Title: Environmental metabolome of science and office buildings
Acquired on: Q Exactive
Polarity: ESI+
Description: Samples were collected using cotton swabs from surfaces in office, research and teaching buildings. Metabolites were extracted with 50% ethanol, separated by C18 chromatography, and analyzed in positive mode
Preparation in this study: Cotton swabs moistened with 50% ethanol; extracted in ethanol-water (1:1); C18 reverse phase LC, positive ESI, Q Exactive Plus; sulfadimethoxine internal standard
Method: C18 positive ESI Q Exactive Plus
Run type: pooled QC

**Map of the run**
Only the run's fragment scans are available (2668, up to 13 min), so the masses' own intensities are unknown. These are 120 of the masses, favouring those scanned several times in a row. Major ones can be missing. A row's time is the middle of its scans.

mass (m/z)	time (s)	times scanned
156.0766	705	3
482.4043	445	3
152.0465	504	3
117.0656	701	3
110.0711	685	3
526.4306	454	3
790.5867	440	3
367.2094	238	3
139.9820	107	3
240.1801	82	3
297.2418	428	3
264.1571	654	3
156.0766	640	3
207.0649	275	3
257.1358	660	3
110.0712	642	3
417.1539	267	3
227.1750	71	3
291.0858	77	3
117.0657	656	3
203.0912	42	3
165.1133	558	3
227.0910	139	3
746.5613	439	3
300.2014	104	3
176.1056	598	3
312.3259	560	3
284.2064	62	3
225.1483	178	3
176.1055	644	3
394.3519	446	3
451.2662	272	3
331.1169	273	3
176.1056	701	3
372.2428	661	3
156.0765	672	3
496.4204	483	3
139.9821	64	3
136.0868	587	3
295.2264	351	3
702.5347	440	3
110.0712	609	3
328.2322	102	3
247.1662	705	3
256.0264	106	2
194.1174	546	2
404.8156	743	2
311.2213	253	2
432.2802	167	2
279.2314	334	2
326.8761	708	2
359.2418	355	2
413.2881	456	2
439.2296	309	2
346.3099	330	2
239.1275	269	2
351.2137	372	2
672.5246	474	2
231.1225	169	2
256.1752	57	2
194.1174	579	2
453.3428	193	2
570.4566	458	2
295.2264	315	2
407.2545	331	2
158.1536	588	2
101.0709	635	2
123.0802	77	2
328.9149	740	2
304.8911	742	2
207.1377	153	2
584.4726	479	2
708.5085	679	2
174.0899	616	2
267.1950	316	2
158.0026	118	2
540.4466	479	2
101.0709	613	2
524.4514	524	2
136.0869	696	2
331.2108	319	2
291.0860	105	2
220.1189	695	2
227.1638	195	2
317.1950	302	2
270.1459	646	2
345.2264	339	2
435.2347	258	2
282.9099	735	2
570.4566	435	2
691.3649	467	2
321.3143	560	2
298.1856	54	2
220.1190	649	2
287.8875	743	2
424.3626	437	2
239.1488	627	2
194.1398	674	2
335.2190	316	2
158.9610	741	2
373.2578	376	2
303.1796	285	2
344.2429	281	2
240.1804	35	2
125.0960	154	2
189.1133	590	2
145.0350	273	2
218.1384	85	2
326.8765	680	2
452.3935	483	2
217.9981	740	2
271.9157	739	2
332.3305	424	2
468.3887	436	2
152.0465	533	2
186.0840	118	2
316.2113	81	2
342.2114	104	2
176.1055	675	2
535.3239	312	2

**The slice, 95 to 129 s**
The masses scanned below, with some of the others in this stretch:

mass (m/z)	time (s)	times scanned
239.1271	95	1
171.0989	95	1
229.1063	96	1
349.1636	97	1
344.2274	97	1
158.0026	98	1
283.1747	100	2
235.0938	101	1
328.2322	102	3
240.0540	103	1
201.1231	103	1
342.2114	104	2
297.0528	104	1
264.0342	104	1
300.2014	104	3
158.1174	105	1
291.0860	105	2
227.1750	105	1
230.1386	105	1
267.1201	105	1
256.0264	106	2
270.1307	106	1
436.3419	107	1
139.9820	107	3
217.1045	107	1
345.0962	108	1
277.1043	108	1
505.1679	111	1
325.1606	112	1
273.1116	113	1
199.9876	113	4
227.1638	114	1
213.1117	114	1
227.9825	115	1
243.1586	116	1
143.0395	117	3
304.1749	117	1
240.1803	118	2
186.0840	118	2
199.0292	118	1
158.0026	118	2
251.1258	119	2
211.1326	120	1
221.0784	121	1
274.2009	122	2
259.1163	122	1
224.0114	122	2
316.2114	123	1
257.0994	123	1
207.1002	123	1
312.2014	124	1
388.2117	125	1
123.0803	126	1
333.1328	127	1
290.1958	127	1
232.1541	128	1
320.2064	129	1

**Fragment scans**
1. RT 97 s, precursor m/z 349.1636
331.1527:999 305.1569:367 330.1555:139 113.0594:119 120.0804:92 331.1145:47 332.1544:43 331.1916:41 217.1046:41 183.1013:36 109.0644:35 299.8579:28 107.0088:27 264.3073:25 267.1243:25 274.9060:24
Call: Ion formula probably C19H25O6+. This spectrum alone may not be enough to confirm it.
Fragment ions: 113.0594 C6H9O2+; 331.1527 C19H23O5+ loss of H2O

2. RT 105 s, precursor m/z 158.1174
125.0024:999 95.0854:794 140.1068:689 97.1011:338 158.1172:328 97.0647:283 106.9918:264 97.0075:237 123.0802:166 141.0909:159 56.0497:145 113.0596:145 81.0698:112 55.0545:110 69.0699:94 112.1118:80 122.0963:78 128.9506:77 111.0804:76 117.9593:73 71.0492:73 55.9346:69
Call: Ion formula C8H16NO2+; adduct and structure open.
Fragment ions: 55.0545 C4H7+; 56.0497 C3H6N+; 69.0699 C5H9+ loss of C3H7NO2; 71.0492 C4H7O+ loss of C4H9NO; 81.0698 C6H9+ loss of C2H7NO2; 95.0854 C7H11+ loss of CH5NO2; 97.0647 C6H9O+ loss of C2H7NO; 97.1011 C7H13+ loss of CH3NO2; 111.0804 C7H11O+ loss of CH5NO; 112.1118 C7H14N+ loss of CH2O2; 113.0596 C6H9O2+ loss of C2H7N; 122.0963 C8H12N+ loss of 2 H2O; 123.0802 C8H11O+ loss of H2O + NH3; 140.1068 C8H14NO+ loss of H2O; 141.0909 C8H13O2+ loss of NH3; 158.1172 precursor

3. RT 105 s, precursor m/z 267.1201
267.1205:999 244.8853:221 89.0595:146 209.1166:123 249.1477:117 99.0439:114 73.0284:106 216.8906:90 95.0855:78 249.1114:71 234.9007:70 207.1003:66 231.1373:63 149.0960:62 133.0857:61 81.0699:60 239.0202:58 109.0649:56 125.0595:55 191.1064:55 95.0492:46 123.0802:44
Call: Ion C12H20NaO5+, likely [M+Na]+ of C12H20O5; structure open. This scan alone may not settle the call.
Fragment ions: 73.0284 C3H5O2+; 81.0699 C6H9+; 89.0595 C4H9O2+; 95.0492 C6H7O+; 95.0855 C7H11+; 99.0439 C5H7O2+; 109.0649 C7H9O+; 123.0802 C8H11O+; 125.0595 C7H9O2+; 133.0857 C6H13O3+; 149.0960 C10H13O+; 191.1064 C12H15O2+; 209.1166 C12H17O3+; 267.1205 precursor

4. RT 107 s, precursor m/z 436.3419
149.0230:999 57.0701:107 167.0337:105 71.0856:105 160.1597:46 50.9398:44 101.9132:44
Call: Ion C26H46NO4+, likely [M+NH4]+ of C26H42O4; structure open.
Candidates for C26H42O4 [M+NH4]+, with the chance of each: Dinonyl phthalate, CCCCCCCCCOC(=O)c1ccccc1C(=O)OCCCCCCCCC 0.11; Octyl decyl phthalate, CCCCCCCCCCOC(=O)c1ccccc1C(=O)OCCCCCCCC 0.05; 1-O-heptyl 2-O-undecyl benzene-1,2-dicarboxylate, CCCCCCCCCCCOC(=O)c1ccccc1C(=O)OCCCCCCC 0.04; bis(2-ethylheptyl) benzene-1,2-dicarboxylate, CCCCCC(CC)COC(=O)c1ccccc1C(=O)OCC(CC)CCCCC 0.03; none of these 0.77
Fragment ions: 57.0701 C4H9+; 71.0856 C5H11+; 149.0230 C8H5O3+; 167.0337 C8H7O4+

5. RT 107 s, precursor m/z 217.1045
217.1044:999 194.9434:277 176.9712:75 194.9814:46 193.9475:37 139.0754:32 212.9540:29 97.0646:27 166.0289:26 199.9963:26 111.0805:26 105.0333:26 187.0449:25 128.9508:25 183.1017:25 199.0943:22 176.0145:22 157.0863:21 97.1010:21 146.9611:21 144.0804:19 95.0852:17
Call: Ion formula probably C8H18NaO5+. This spectrum alone may not be enough to confirm it.

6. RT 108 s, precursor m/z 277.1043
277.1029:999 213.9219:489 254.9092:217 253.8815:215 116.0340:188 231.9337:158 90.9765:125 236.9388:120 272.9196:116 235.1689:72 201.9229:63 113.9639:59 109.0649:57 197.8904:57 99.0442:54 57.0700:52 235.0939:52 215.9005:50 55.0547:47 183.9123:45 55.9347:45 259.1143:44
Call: Ion formula probably C13H18NaO5+. This scan alone may not settle the call. Much of the strong signal is not assigned to this ion.

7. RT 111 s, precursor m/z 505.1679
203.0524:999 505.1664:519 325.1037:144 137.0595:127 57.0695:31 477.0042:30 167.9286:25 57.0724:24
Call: [M+Na]+ of C23H30O11; a weak lead is Hovetrichoside A, COc1cc(C(CO)C(OC2OC(CO)C(O)C(O)C2O)c2ccc(O)c(OC)c2)ccc1O or something close to it. Likely class: Stilbenes.
Fragment ions: 137.0595 C8H9O2+; 203.0524 C6H12NaO6+; 325.1037 C17H18NaO5+; 505.1664 precursor

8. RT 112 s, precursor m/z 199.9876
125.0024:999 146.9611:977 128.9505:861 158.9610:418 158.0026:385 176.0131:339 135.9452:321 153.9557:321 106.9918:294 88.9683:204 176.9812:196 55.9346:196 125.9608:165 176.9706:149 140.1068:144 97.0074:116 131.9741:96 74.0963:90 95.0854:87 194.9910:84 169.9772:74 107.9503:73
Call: Reads as iron adduct ion (FeC5H8N2O3+).

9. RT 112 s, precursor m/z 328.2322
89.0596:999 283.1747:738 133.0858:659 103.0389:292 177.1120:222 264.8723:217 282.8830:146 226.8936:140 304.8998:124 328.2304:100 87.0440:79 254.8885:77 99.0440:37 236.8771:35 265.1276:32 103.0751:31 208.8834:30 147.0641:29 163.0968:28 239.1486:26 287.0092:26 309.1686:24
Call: [M+NH4]+ of C14H30O7; best candidate, uncertain: CCOCCOCCOCCOCCOCCOCCO.
Candidates for C14H30O7 [M+NH4]+, with the chance of each: CCOCCOCCOCCOCCOCCOCCO 0.59; none of these 0.41
Fragment ions: 87.0440 C4H7O2+; 89.0596 C4H9O2+; 103.0389 C4H7O3+; 133.0858 C6H13O3+; 177.1120 C8H17O4+; 283.1747 C12H27O7+ loss of C2H7N; 328.2304 precursor

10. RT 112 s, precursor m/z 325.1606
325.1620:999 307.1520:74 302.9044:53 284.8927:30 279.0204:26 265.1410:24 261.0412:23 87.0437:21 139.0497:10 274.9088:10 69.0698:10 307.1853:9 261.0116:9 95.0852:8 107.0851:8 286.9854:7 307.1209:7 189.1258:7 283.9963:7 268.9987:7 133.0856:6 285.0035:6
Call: Ion formula probably C15H26NaO6+. This scan alone may not settle the call.

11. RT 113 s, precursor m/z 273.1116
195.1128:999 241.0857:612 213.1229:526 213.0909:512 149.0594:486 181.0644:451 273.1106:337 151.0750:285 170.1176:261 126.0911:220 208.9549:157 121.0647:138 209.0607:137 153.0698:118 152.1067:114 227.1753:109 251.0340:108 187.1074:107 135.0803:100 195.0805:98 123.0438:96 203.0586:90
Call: Ion C16H17O4+, likely [M+H]+ of C16H16O4; structure open.

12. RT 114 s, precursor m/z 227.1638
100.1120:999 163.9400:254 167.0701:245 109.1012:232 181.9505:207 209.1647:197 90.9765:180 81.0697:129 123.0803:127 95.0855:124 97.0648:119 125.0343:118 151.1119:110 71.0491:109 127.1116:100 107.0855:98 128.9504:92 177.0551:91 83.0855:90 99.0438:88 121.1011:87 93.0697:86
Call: Ion C13H23O3+, likely [M+H]+ of C13H22O3; structure open. Much of the strong signal is not assigned to this ion.

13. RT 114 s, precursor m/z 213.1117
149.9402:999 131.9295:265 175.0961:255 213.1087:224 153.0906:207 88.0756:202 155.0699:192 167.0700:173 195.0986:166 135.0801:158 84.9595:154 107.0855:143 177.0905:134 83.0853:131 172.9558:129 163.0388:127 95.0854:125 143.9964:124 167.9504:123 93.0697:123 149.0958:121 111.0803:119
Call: Ion C11H17O4+, likely [M+H]+ of C11H16O4; structure open.

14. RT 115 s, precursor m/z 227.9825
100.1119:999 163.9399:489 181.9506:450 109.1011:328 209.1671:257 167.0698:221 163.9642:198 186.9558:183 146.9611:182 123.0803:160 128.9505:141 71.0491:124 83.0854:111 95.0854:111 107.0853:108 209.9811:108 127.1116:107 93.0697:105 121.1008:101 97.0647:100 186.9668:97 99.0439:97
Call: Reads as iron adduct ion (FeC6H8N2O4+). This scan alone may not settle the call.

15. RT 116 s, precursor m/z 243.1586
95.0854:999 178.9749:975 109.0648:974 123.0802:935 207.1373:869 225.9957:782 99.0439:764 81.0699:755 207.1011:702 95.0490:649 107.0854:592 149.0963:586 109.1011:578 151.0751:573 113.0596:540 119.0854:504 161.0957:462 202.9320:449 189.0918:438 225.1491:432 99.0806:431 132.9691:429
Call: Ion C13H23O4+, likely [M+H]+ of C13H22O4; structure open.
Fragment ions: 81.0699 C6H9+; 95.0490 C6H7O+; 95.0854 C7H11+; 99.0439 C5H7O2+; 99.0806 C6H11O+; 107.0854 C8H11+; 109.0648 C7H9O+; 109.1011 C8H13+; 113.0596 C6H9O2+; 119.0854 C9H11+; 123.0802 C8H11O+; 149.0963 C10H13O+; 161.0957 C11H13O+; 207.1373 C13H19O2+ loss of 2 H2O; 225.1491 C13H21O3+ loss of H2O

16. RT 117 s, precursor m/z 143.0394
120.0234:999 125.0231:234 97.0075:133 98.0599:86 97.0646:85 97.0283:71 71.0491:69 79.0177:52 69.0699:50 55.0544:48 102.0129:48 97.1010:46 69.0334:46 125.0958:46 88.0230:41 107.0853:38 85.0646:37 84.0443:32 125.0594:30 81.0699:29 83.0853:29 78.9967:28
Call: Low-mass fragments fit 98.0599 C5H8NO+, 97.0646 C6H9O+, 71.0491 C4H7O+.

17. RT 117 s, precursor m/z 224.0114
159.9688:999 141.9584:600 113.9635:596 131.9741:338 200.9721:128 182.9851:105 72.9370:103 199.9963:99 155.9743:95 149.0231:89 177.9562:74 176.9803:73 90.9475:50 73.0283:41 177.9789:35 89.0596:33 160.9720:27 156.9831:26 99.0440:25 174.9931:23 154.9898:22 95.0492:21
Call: Likely inorganic or metal-containing ion.

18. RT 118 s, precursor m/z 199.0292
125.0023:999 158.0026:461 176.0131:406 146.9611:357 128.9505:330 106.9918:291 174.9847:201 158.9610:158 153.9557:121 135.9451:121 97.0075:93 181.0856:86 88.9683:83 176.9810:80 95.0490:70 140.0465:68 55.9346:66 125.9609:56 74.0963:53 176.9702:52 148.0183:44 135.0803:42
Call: Not annotated.

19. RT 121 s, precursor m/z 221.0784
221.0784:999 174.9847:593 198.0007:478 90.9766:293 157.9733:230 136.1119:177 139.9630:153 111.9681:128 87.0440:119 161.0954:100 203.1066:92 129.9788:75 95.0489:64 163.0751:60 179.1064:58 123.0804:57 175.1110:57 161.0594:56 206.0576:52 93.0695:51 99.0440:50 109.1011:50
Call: Ion C10H14NaO4+, likely [M+Na]+ of C10H14O4; structure open. Much of the strong signal is not assigned to this ion.

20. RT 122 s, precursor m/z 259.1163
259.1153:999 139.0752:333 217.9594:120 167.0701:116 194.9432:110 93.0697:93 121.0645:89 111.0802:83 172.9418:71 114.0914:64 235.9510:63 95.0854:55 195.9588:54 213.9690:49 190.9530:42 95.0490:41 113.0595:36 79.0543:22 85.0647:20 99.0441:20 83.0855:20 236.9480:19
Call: Precursor loses C6H10O4 to 113.0595. Low-mass fragments fit 139.0752 C8H11O2+, 121.0645 C8H9O+, 114.0914 C6H12NO+, 113.0595 C6H9O2+, 111.0802 C7H11O+, 99.0441 C5H7O2+, 95.0854 C7H11+, 95.0490 C6H7O+, 93.0697 C7H9+, 85.0647 C5H9O+, 83.0855 C6H11+, 79.0543 C6H7+.

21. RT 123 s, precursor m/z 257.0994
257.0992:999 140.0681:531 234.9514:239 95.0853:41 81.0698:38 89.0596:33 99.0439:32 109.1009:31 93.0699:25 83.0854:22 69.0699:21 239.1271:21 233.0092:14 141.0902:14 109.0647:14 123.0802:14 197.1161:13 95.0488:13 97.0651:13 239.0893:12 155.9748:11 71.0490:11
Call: Ion formula C10H18NaO6+; adduct and structure open. This ion alone may not settle the call.

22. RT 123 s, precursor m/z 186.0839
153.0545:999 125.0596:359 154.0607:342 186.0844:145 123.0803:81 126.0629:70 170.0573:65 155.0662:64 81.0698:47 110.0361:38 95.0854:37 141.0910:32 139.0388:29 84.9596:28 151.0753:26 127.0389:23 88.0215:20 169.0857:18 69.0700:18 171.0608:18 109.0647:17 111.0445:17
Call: Likely 3,4,5-Trimethoxyphenol, COc1cc(O)cc(OC)c1OC or a close isomer (C9H12O4, [M+H]+). Likely class: Phenols. What was isolated is the M+1 isotope of that ion.

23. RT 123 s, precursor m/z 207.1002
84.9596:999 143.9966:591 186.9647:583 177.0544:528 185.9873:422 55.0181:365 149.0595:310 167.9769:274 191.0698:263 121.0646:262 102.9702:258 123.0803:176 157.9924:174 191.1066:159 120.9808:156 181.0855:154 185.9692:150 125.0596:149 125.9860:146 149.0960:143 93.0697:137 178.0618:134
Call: Ion C12H15O3+, likely [M+H]+ of C12H14O3; structure open. Much of the strong signal is not assigned to this ion.

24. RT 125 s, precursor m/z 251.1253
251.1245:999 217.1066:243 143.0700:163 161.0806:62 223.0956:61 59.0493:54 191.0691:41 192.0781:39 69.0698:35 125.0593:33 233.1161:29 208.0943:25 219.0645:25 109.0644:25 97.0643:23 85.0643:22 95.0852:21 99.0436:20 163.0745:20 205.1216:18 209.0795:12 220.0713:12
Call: Ion formula probably C12H20NaO4+. This scan alone may not settle the call.

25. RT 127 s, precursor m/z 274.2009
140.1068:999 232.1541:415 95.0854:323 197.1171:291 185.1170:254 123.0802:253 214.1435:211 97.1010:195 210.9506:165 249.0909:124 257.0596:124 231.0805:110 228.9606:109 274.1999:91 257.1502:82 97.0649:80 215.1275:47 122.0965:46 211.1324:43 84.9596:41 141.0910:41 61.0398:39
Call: Ion formula C14H28NO4+; adduct and structure open. This scan alone may not settle the call.
Fragment ions: 95.0854 C7H11+; 97.0649 C6H9O+; 97.1010 C7H13+; 123.0802 C8H11O+; 141.0910 C8H13O2+; 185.1170 C10H17O3+ loss of C4H11NO; 197.1171 C11H17O3+; 211.1324 C12H19O3+; 214.1435 C11H20NO3+ loss of C3H8O; 215.1275 C11H19O4+ loss of C3H9N; 232.1541 C11H22NO4+ loss of C3H6; 274.1999 precursor

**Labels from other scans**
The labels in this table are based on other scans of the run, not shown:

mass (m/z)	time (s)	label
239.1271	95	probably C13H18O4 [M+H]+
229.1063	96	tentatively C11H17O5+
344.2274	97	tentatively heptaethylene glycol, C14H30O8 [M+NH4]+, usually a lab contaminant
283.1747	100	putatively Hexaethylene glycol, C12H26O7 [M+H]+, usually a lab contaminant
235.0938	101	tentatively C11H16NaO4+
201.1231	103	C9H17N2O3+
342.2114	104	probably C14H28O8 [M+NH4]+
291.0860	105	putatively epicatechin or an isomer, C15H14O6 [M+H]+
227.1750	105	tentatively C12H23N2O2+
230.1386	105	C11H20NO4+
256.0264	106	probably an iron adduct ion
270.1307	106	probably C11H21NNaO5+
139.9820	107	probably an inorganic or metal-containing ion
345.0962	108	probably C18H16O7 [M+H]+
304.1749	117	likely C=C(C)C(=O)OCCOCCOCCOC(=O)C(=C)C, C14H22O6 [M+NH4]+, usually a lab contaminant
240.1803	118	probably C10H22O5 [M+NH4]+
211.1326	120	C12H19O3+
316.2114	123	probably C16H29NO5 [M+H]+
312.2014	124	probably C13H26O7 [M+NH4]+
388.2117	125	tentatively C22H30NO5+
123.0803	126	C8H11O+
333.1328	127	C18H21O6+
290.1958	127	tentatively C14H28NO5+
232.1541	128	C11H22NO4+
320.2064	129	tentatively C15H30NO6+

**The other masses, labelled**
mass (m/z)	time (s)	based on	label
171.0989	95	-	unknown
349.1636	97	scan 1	tentatively C19H25O6+
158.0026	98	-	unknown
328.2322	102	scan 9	tentatively CCOCCOCCOCCOCCOCCOCCO, C14H30O7 [M+NH4]+, usually a lab contaminant
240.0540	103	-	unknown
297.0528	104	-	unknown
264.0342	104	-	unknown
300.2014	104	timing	probably [M+NH4]+ of the molecule that gives 283.1747 (putatively Hexaethylene glycol), usually a lab contaminant
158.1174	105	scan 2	C8H16NO2+
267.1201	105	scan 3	probably C12H20O5 [M+Na]+
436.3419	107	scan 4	probably C26H42O4 [M+NH4]+
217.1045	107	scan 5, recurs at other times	tentatively C8H18NaO5+ (perhaps background, or a peak's tail)
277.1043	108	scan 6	tentatively C13H18NaO5+ (the spectrum may be mixed)
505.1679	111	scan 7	tentatively Hovetrichoside A or an isomer, C23H30O11 [M+Na]+
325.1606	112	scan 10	tentatively C15H26NaO6+
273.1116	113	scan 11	probably C16H16O4 [M+H]+
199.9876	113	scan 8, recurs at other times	probably an iron adduct ion (perhaps background, or a peak's tail)
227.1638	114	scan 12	probably C13H22O3 [M+H]+ (the spectrum may be mixed)
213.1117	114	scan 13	probably C11H16O4 [M+H]+
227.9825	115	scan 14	probably an iron adduct ion
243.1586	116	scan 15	probably C13H22O4 [M+H]+
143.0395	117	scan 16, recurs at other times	unknown (perhaps background, or a peak's tail)
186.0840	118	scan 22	perhaps an isotope peak of C9H13O4+
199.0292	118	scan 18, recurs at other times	unknown (perhaps background, or a peak's tail)
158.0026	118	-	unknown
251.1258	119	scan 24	tentatively C12H20NaO4+
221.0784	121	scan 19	probably C10H14O4 [M+Na]+ (the spectrum may be mixed)
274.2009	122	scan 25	probably C14H28NO4+
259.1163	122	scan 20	unknown
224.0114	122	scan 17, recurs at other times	probably an inorganic or metal-containing ion (perhaps background, or a peak's tail)
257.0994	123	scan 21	probably C10H18NaO6+
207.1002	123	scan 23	probably C12H14O3 [M+H]+ (the spectrum may be mixed)

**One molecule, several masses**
- At 100 s, 2 masses probably come from one molecule, putatively Hexaethylene glycol (C12H26O7), usually a lab contaminant: 283.1747 [M+H]+ and 300.2014 [M+NH4]+.